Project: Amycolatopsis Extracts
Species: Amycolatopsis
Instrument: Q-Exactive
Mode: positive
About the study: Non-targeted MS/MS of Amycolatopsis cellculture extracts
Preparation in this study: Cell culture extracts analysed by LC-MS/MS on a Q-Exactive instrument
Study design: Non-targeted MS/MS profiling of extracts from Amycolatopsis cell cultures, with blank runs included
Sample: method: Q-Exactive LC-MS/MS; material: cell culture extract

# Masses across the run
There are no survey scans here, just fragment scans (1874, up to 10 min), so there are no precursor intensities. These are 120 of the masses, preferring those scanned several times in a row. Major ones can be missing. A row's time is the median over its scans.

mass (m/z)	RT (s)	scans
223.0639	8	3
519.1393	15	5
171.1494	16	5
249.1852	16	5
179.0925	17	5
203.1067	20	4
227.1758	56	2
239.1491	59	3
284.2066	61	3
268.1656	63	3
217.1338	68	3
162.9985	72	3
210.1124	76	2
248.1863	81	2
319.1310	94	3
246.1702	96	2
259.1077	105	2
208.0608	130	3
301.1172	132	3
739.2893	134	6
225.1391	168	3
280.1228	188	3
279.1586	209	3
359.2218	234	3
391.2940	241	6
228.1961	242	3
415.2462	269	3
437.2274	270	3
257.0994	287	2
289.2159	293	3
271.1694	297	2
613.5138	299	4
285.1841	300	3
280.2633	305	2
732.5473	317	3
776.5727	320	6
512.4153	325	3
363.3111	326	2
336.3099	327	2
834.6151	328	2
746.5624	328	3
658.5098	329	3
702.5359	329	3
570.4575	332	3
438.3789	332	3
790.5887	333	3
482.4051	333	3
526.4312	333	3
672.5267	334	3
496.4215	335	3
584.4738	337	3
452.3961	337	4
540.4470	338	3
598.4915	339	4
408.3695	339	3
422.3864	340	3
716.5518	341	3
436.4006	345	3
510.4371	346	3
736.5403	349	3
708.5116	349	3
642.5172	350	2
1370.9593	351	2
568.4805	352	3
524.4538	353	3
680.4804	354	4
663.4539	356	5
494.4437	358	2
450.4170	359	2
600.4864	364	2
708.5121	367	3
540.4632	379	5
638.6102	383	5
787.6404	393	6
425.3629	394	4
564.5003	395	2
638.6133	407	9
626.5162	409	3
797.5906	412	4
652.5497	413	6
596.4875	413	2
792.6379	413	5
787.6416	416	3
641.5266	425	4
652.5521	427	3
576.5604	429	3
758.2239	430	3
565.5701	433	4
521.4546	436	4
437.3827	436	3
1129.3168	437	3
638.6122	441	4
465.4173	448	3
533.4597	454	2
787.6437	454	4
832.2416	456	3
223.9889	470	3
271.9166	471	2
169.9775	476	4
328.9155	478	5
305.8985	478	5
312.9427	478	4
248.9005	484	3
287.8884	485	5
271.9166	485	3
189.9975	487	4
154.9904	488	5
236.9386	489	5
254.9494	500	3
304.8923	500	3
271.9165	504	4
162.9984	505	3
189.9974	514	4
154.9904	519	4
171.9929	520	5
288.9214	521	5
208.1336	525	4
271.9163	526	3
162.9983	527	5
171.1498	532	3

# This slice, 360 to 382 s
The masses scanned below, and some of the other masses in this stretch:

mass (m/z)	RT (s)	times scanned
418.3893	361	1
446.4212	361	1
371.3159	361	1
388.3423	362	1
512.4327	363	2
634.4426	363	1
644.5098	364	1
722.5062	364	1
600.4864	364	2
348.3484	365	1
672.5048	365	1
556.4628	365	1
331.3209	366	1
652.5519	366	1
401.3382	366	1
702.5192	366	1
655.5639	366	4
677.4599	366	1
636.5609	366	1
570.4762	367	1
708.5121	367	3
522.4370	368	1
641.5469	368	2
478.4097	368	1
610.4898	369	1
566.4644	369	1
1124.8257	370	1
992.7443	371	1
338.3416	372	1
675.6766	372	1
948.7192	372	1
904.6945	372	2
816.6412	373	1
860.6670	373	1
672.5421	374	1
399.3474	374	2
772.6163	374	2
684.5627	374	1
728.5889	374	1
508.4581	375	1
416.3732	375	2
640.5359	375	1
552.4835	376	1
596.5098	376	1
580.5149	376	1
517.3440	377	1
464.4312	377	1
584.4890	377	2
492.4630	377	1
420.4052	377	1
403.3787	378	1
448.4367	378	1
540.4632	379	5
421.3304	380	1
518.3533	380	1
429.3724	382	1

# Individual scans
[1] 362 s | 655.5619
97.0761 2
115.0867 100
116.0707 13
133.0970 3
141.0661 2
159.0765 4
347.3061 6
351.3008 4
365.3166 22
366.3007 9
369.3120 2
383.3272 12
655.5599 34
Likely formula C38H74N2O6 ([M+H]+, ion C38H75N2O6+). Estimated probability 0.98. Class: Carboxylic acids and derivatives.
Candidates for C38H74N2O6 [M+H]+, with the chance of each: 0.09 CC(C)CCCCCCCCCCCC(CC(=O)NC(CCCN)C(=O)O)OC(=O)CC(O)CCCCCCCCCCC(C)C (in silico) | 0.03 CC(C)CCCCCCCCCCCC(O)CC(=O)NC(CCCNC(=O)CC(O)CCCCCCCCCCC(C)C)C(=O)O (in silico) | 0.88 not listed

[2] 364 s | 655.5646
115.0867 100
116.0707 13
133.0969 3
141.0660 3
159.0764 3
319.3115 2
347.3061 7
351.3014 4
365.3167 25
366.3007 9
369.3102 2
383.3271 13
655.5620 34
Likely formula C38H74N2O6 ([M+H]+, ion C38H75N2O6+). Estimated probability 0.98. Class: Carboxylic acids and derivatives.
Candidates for C38H74N2O6 [M+H]+, with the chance of each: 0.09 CC(C)CCCCCCCCCCCC(CC(=O)NC(CCCN)C(=O)O)OC(=O)CC(O)CCCCCCCCCCC(C)C (in silico) | 0.03 CC(C)CCCCCCCCCCCC(O)CC(=O)NC(CCCNC(=O)CC(O)CCCCCCCCCCC(C)C)C(=O)O (in silico) | 0.88 not listed

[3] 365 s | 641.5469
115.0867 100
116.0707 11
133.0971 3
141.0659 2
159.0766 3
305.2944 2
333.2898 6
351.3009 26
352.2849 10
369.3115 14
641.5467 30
Likely formula C37H72N2O6 ([M+H]+, ion C37H73N2O6+). Estimated probability 0.96. Class: Carboxylic acids and derivatives.
Candidates for C37H72N2O6 [M+H]+, with the chance of each: 0.12 CCCCCCCCCCCCCC(O)CC(=O)OC(CCCCCCCCCCCCC)CC(=O)NC(CCCN)C(=O)O (in silico) | 0.05 CC(C)CCCCCCCCCCC(O)CC(=O)OC(CCCCCCCCCCC(C)C)CC(=O)NC(CCCN)C(=O)O (in silico) | 0.83 not listed

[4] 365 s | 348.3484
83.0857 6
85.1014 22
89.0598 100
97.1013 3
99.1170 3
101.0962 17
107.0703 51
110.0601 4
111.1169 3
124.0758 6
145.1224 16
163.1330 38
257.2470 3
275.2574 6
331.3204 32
Likely formula C20H42O3 ([M+NH4]+, ion C20H46NO3+). Estimated probability 0.94. Class: Organooxygen compounds.
Candidates for C20H42O3 [M+NH4]+, with the chance of each: 0.44 1-[2-(2-butoxyethoxy)ethoxy]dodecane, CCCCCCCCCCCCOCCOCCOCCCC | 0.56 not listed

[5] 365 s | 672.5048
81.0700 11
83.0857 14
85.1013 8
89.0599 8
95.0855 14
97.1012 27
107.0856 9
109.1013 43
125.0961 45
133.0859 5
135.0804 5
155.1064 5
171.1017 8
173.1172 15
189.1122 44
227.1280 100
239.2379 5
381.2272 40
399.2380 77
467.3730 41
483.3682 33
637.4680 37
Tentative composition C37H70NO9+.

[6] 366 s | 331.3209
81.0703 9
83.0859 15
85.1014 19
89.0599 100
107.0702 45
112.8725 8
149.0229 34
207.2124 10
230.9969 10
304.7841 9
Elutes with scan 4, and the two masses fit one molecule, C20H42O3, as [M+NH4]+ there and [M+H]+ here. So this ion is probably C20H43O3+.
Candidates for C20H42O3 [M+H]+, with the chance of each: 0.46 2-(2-hexadecoxyethoxy)ethanol, CCCCCCCCCCCCCCCCOCCOCCO | 0.06 1-O-hexadecyl-2-O-methyl-glycerol, CCCCCCCCCCCCCCCCOCC(CO)OC | 0.48 not listed

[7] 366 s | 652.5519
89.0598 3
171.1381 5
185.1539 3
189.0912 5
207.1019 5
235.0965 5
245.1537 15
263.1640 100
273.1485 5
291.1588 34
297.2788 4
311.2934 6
Likely formula C39H70O6 ([M+NH4]+, ion C39H74NO6+). Estimated probability 0.80.

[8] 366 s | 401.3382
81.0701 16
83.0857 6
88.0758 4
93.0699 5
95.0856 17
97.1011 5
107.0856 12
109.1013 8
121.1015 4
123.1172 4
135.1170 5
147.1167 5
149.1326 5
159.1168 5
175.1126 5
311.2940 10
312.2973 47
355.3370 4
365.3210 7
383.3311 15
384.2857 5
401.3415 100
Low-mass fragments fit 109.1013 C8H13+, 107.0856 C8H11+, 95.0856 C7H11+, 83.0857 C6H11+, 81.0701 C6H9+.

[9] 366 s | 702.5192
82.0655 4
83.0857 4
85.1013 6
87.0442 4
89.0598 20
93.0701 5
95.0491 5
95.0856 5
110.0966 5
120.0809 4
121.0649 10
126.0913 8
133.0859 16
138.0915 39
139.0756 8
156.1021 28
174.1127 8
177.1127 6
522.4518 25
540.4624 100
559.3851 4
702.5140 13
The ion is C38H72NO10+. Estimated probability 0.97. Class: Sphingolipids.

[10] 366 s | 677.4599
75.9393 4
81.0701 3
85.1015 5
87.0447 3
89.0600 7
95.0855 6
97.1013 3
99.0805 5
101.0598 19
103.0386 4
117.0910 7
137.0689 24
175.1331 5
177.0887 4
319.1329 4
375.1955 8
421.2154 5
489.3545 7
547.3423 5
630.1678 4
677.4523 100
Low-mass fragments fit 103.0386 C4H7O3+, 97.1013 C7H13+, 95.0855 C7H11+, 89.0600 C4H9O2+, 85.1015 C6H13+.

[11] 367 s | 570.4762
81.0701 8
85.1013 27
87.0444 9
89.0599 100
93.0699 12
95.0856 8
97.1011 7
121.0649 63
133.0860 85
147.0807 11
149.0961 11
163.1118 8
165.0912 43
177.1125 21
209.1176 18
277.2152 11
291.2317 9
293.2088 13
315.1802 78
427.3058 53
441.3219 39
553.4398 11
Likely formula C33H60O6 ([M+NH4]+, ion C33H64NO6+). Estimated probability 0.99.

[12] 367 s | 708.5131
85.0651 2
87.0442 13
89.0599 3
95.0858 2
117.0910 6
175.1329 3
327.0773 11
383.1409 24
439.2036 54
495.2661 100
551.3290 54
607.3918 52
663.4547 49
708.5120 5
Ranked ion formulas (unconfirmed): C44H71NO4P+, score 0.09. Precursor loses C2H7N to 663.4547. Low-mass fragments fit 87.0442 C4H7O2+.

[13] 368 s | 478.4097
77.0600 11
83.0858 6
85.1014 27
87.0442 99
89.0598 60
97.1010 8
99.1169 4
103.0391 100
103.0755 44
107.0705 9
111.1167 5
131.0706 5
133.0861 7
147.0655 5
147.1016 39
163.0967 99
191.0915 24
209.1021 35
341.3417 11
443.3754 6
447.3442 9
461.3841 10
Likely formula C26H52O6 ([M+NH4]+, ion C26H56NO6+). Estimated probability 0.99.
Candidates for C26H52O6 [M+NH4]+, with the chance of each: 0.23 2-[2-[2-(2-octadecoxyethoxy)ethoxy]ethoxy]acetic acid, CCCCCCCCCCCCCCCCCCOCCOCCOCCOCC(=O)O | 0.77 not listed

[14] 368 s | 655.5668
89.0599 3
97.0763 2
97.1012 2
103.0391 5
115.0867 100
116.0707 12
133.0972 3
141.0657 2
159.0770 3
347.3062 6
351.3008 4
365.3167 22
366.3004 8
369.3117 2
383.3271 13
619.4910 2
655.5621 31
Likely formula C38H74N2O6 ([M+H]+, ion C38H75N2O6+). Estimated probability 0.98. Class: Carboxylic acids and derivatives.
Candidates for C38H74N2O6 [M+H]+, with the chance of each: 0.09 CC(C)CCCCCCCCCCCC(CC(=O)NC(CCCN)C(=O)O)OC(=O)CC(O)CCCCCCCCCCC(C)C (in silico) | 0.03 CC(C)CCCCCCCCCCCC(O)CC(=O)NC(CCCNC(=O)CC(O)CCCCCCCCCCC(C)C)C(=O)O (in silico) | 0.88 not listed

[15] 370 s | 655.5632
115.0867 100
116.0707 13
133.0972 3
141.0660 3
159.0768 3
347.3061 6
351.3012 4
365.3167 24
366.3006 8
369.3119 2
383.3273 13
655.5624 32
Likely formula C38H74N2O6 ([M+H]+, ion C38H75N2O6+). Estimated probability 0.98. Class: Carboxylic acids and derivatives.
Candidates for C38H74N2O6 [M+H]+, with the chance of each: 0.09 CC(C)CCCCCCCCCCCC(CC(=O)NC(CCCN)C(=O)O)OC(=O)CC(O)CCCCCCCCCCC(C)C (in silico) | 0.03 CC(C)CCCCCCCCCCCC(O)CC(=O)NC(CCCNC(=O)CC(O)CCCCCCCCCCC(C)C)C(=O)O (in silico) | 0.88 not listed

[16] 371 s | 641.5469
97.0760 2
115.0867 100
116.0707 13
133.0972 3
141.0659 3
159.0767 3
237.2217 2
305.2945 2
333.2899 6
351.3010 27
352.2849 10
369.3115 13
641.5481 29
Likely formula C37H72N2O6 ([M+H]+, ion C37H73N2O6+). Estimated probability 0.96. Class: Carboxylic acids and derivatives.
Candidates for C37H72N2O6 [M+H]+, with the chance of each: 0.12 CCCCCCCCCCCCCC(O)CC(=O)OC(CCCCCCCCCCCCC)CC(=O)NC(CCCN)C(=O)O (in silico) | 0.05 CC(C)CCCCCCCCCCC(O)CC(=O)OC(CCCCCCCCCCC(C)C)CC(=O)NC(CCCN)C(=O)O (in silico) | 0.83 not listed

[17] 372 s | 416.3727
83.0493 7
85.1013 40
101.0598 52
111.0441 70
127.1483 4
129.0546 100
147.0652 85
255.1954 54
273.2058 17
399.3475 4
Likely formula C24H46O4 ([M+NH4]+, ion C24H50NO4+). Estimated probability 0.99. Class: Fatty Acyls.
Candidates for C24H46O4 [M+NH4]+, with the chance of each: 0.10 bis(7-methyloctyl) hexanedioate, CC(C)CCCCCCOC(=O)CCCCC(=O)OCCCCCCC(C)C | 0.04 dinonyl hexanedioate, CCCCCCCCCOC(=O)CCCCC(=O)OCCCCCCCCC | 0.86 not listed

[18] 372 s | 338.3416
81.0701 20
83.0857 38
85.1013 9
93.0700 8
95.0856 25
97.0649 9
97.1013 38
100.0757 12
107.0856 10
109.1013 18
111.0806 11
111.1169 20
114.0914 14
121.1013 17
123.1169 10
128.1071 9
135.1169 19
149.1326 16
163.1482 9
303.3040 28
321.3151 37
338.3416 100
The ion is C22H44NO+. Estimated probability 1.00. Class: Fatty Acyls. May be an in-source fragment.

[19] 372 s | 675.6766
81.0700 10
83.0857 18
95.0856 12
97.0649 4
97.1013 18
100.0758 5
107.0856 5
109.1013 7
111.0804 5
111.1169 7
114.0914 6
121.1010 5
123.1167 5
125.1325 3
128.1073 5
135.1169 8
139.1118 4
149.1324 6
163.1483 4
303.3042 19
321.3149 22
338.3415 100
The ion is C44H87N2O2+. Estimated probability 0.99. Class: Fatty Acyls.

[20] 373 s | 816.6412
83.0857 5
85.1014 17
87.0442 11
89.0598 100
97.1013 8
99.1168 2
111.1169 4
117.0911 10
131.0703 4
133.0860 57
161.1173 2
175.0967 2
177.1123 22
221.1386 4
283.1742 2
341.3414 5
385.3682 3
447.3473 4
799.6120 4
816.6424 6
Likely formula C42H86O13 ([M+NH4]+, ion C42H90NO13+). Estimated probability 0.97. Class: Organooxygen compounds.

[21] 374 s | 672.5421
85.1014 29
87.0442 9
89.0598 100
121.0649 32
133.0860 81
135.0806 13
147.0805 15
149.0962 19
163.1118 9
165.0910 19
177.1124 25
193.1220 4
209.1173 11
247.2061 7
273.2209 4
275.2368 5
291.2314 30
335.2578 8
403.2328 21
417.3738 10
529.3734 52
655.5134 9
The ion is C38H74NO8+. Estimated probability 0.95.

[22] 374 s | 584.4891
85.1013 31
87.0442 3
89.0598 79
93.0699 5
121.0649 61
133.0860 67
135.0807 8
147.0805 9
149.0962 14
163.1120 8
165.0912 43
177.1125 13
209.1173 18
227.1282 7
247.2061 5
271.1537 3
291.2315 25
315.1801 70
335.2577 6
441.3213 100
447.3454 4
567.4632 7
Likely formula C34H62O6 ([M+NH4]+, ion C34H66NO6+). Estimated probability 0.93.

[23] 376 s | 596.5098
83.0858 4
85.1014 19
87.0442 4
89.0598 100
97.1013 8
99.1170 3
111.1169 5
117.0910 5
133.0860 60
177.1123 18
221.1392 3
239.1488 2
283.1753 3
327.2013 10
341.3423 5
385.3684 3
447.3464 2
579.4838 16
Likely formula C32H66O8 ([M+NH4]+, ion C32H70NO8+). Estimated probability 0.97. Class: Organooxygen compounds.
Candidates for C32H66O8 [M+NH4]+, with the chance of each: 0.51 CCCCCCCCCCCCCCCCCCOCCOCCOCCOCCOCCOCCOCCO | 0.49 not listed

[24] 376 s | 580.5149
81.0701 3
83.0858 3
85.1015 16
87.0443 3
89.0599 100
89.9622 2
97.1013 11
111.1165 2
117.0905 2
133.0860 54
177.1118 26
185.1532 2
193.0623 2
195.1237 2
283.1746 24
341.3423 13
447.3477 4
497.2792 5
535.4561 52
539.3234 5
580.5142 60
Likely formula C32H66O7 ([M+NH4]+, ion C32H70NO7+). Estimated probability 0.84.
Candidates for C32H66O7 [M+NH4]+, with the chance of each: 0.16 CCCCCCCCCCCCCCCCCCCCOCCOCCOCCOCCOCCOCCO (in silico) | 0.03 CCCCCCCCCCCCCCCCCCOCCOCCOCCOCCOCCOCCOCC | 0.81 not listed

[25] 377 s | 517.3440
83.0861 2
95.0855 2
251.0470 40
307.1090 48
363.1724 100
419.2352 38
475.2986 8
Likely formula C31H49O4P ([M+H]+, ion C31H50O4P+). Estimated probability 0.92. Class: Organic phosphoric acids and derivatives.
Candidates for C31H49O4P [M+H]+, with the chance of each: 0.14 CC(C)OP(=O)(Oc1ccc(C(C)(C)C)cc1C(C)(C)C)Oc1ccc(C(C)(C)C)cc1C(C)(C)C (in silico) | 0.06 CCCOP(=O)(Oc1ccc(C(C)(C)C)cc1C(C)(C)C)Oc1ccc(C(C)(C)C)cc1C(C)(C)C (in silico) | 0.80 not listed

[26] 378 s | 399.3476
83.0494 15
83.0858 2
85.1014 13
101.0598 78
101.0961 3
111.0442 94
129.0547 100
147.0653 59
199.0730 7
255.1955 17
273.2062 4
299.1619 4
Comes out with scan 17, and together they fit one molecule, C24H46O4, as [M+NH4]+ there and [M+H]+ here. So this ion is probably C24H47O4+.

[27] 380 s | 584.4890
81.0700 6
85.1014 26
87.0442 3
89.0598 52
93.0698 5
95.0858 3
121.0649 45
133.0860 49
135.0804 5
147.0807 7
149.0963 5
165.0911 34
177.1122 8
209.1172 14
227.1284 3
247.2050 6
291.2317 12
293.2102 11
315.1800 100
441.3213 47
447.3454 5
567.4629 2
Likely formula C34H62O6 ([M+NH4]+, ion C34H66NO6+). Estimated probability 0.93.

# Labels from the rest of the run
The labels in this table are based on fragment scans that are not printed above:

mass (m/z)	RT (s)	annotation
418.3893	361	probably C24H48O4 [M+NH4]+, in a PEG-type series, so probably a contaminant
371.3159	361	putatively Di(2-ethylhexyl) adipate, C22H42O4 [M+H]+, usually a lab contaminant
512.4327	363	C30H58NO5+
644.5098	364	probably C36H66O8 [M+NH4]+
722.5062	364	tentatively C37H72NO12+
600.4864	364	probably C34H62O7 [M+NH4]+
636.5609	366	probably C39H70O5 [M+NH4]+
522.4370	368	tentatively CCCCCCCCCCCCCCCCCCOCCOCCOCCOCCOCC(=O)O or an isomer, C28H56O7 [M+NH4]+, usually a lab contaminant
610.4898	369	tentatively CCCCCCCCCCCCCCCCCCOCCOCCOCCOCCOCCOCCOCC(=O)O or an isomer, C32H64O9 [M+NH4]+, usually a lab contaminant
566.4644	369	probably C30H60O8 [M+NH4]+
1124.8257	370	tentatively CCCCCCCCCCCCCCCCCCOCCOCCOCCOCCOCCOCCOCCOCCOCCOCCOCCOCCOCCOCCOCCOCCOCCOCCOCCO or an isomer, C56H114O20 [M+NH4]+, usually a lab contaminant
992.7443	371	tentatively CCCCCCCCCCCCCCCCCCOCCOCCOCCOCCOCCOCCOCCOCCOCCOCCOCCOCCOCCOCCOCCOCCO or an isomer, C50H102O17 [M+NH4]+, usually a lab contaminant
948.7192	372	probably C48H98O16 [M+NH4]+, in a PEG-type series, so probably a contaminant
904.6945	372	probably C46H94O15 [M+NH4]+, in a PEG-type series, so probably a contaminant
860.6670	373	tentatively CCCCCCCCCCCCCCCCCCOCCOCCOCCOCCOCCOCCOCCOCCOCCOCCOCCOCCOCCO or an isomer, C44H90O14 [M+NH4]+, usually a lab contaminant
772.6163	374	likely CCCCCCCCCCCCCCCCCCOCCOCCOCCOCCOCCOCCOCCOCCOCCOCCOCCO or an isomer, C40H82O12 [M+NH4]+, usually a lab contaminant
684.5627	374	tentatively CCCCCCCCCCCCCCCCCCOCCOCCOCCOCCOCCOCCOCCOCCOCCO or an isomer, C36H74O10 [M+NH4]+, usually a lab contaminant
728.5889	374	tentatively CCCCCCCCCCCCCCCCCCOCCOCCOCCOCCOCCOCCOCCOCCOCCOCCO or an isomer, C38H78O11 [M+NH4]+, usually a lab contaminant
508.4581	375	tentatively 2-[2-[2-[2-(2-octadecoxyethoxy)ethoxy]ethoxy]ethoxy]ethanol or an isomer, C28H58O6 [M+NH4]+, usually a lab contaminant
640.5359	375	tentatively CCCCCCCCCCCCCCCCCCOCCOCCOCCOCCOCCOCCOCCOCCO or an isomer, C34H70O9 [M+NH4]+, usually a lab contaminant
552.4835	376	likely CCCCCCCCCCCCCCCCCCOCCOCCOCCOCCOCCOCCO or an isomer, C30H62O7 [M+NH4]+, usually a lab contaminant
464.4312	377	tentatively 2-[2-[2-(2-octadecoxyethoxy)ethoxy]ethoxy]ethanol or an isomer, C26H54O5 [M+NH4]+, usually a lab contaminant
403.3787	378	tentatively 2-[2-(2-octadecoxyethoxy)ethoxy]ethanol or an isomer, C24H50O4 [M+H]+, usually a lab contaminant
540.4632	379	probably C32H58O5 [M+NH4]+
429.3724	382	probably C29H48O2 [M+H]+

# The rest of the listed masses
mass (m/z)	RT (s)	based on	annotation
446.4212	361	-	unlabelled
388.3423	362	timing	probably [M+NH4]+ of the molecule that gives 371.3159 (putatively Di(2-ethylhexyl) adipate), usually a lab contaminant
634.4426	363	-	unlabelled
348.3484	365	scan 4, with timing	probably [M+NH4]+ of the molecule that gives 331.3209 (C20H42O3)
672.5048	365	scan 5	tentatively C37H70NO9+
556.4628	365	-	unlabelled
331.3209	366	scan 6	probably C20H42O3 [M+H]+
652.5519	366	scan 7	probably C39H70O6 [M+NH4]+
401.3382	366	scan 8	unlabelled
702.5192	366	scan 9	C38H72NO10+
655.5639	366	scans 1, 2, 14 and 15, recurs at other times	probably C38H74N2O6 [M+H]+ (perhaps background, or a peak's tail)
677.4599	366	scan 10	unlabelled
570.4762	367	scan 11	probably C33H60O6 [M+NH4]+
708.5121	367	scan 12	unlabelled
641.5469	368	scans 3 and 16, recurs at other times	probably C37H72N2O6 [M+H]+ (perhaps background, or a peak's tail)
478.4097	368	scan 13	probably C26H52O6 [M+NH4]+
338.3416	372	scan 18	C22H44NO+
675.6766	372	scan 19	C44H87N2O2+
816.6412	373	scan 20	probably C42H86O13 [M+NH4]+, in a PEG-type series, so probably a contaminant
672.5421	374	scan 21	C38H74NO8+
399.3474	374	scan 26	probably C24H46O4 [M+H]+
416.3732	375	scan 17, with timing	probably [M+NH4]+ of the molecule that gives 399.3474 (C24H46O4)
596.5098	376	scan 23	probably C32H66O8 [M+NH4]+, in a PEG-type series, so probably a contaminant
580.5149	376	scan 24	probably C32H66O7 [M+NH4]+
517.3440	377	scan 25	probably C31H49O4P [M+H]+
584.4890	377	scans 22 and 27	probably C34H62O6 [M+NH4]+
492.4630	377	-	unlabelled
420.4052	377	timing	probably [M+NH4]+ of the molecule that gives 403.3787 (tentatively 2-[2-(2-octadecoxyethoxy)ethoxy]ethanol or an isomer), usually a lab contaminant
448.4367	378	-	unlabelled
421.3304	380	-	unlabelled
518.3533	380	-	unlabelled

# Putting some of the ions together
- At 361 s, 2 masses probably come from one molecule, putatively Di(2-ethylhexyl) adipate (C22H42O4), usually a lab contaminant: 371.3159 [M+H]+ and 388.3423 [M+NH4]+.
- At 366 s, 2 masses probably come from one molecule, C20H42O3: 331.3209 [M+H]+ and 348.3484 [M+NH4]+.
- At 374 s, 2 masses probably come from one molecule, C24H46O4: 399.3474 [M+H]+ and 416.3732 [M+NH4]+.
- At 378 s, 2 masses probably come from one molecule, tentatively 2-[2-(2-octadecoxyethoxy)ethoxy]ethanol or an isomer (C24H50O4), usually a lab contaminant: 403.3787 [M+H]+ and 420.4052 [M+NH4]+.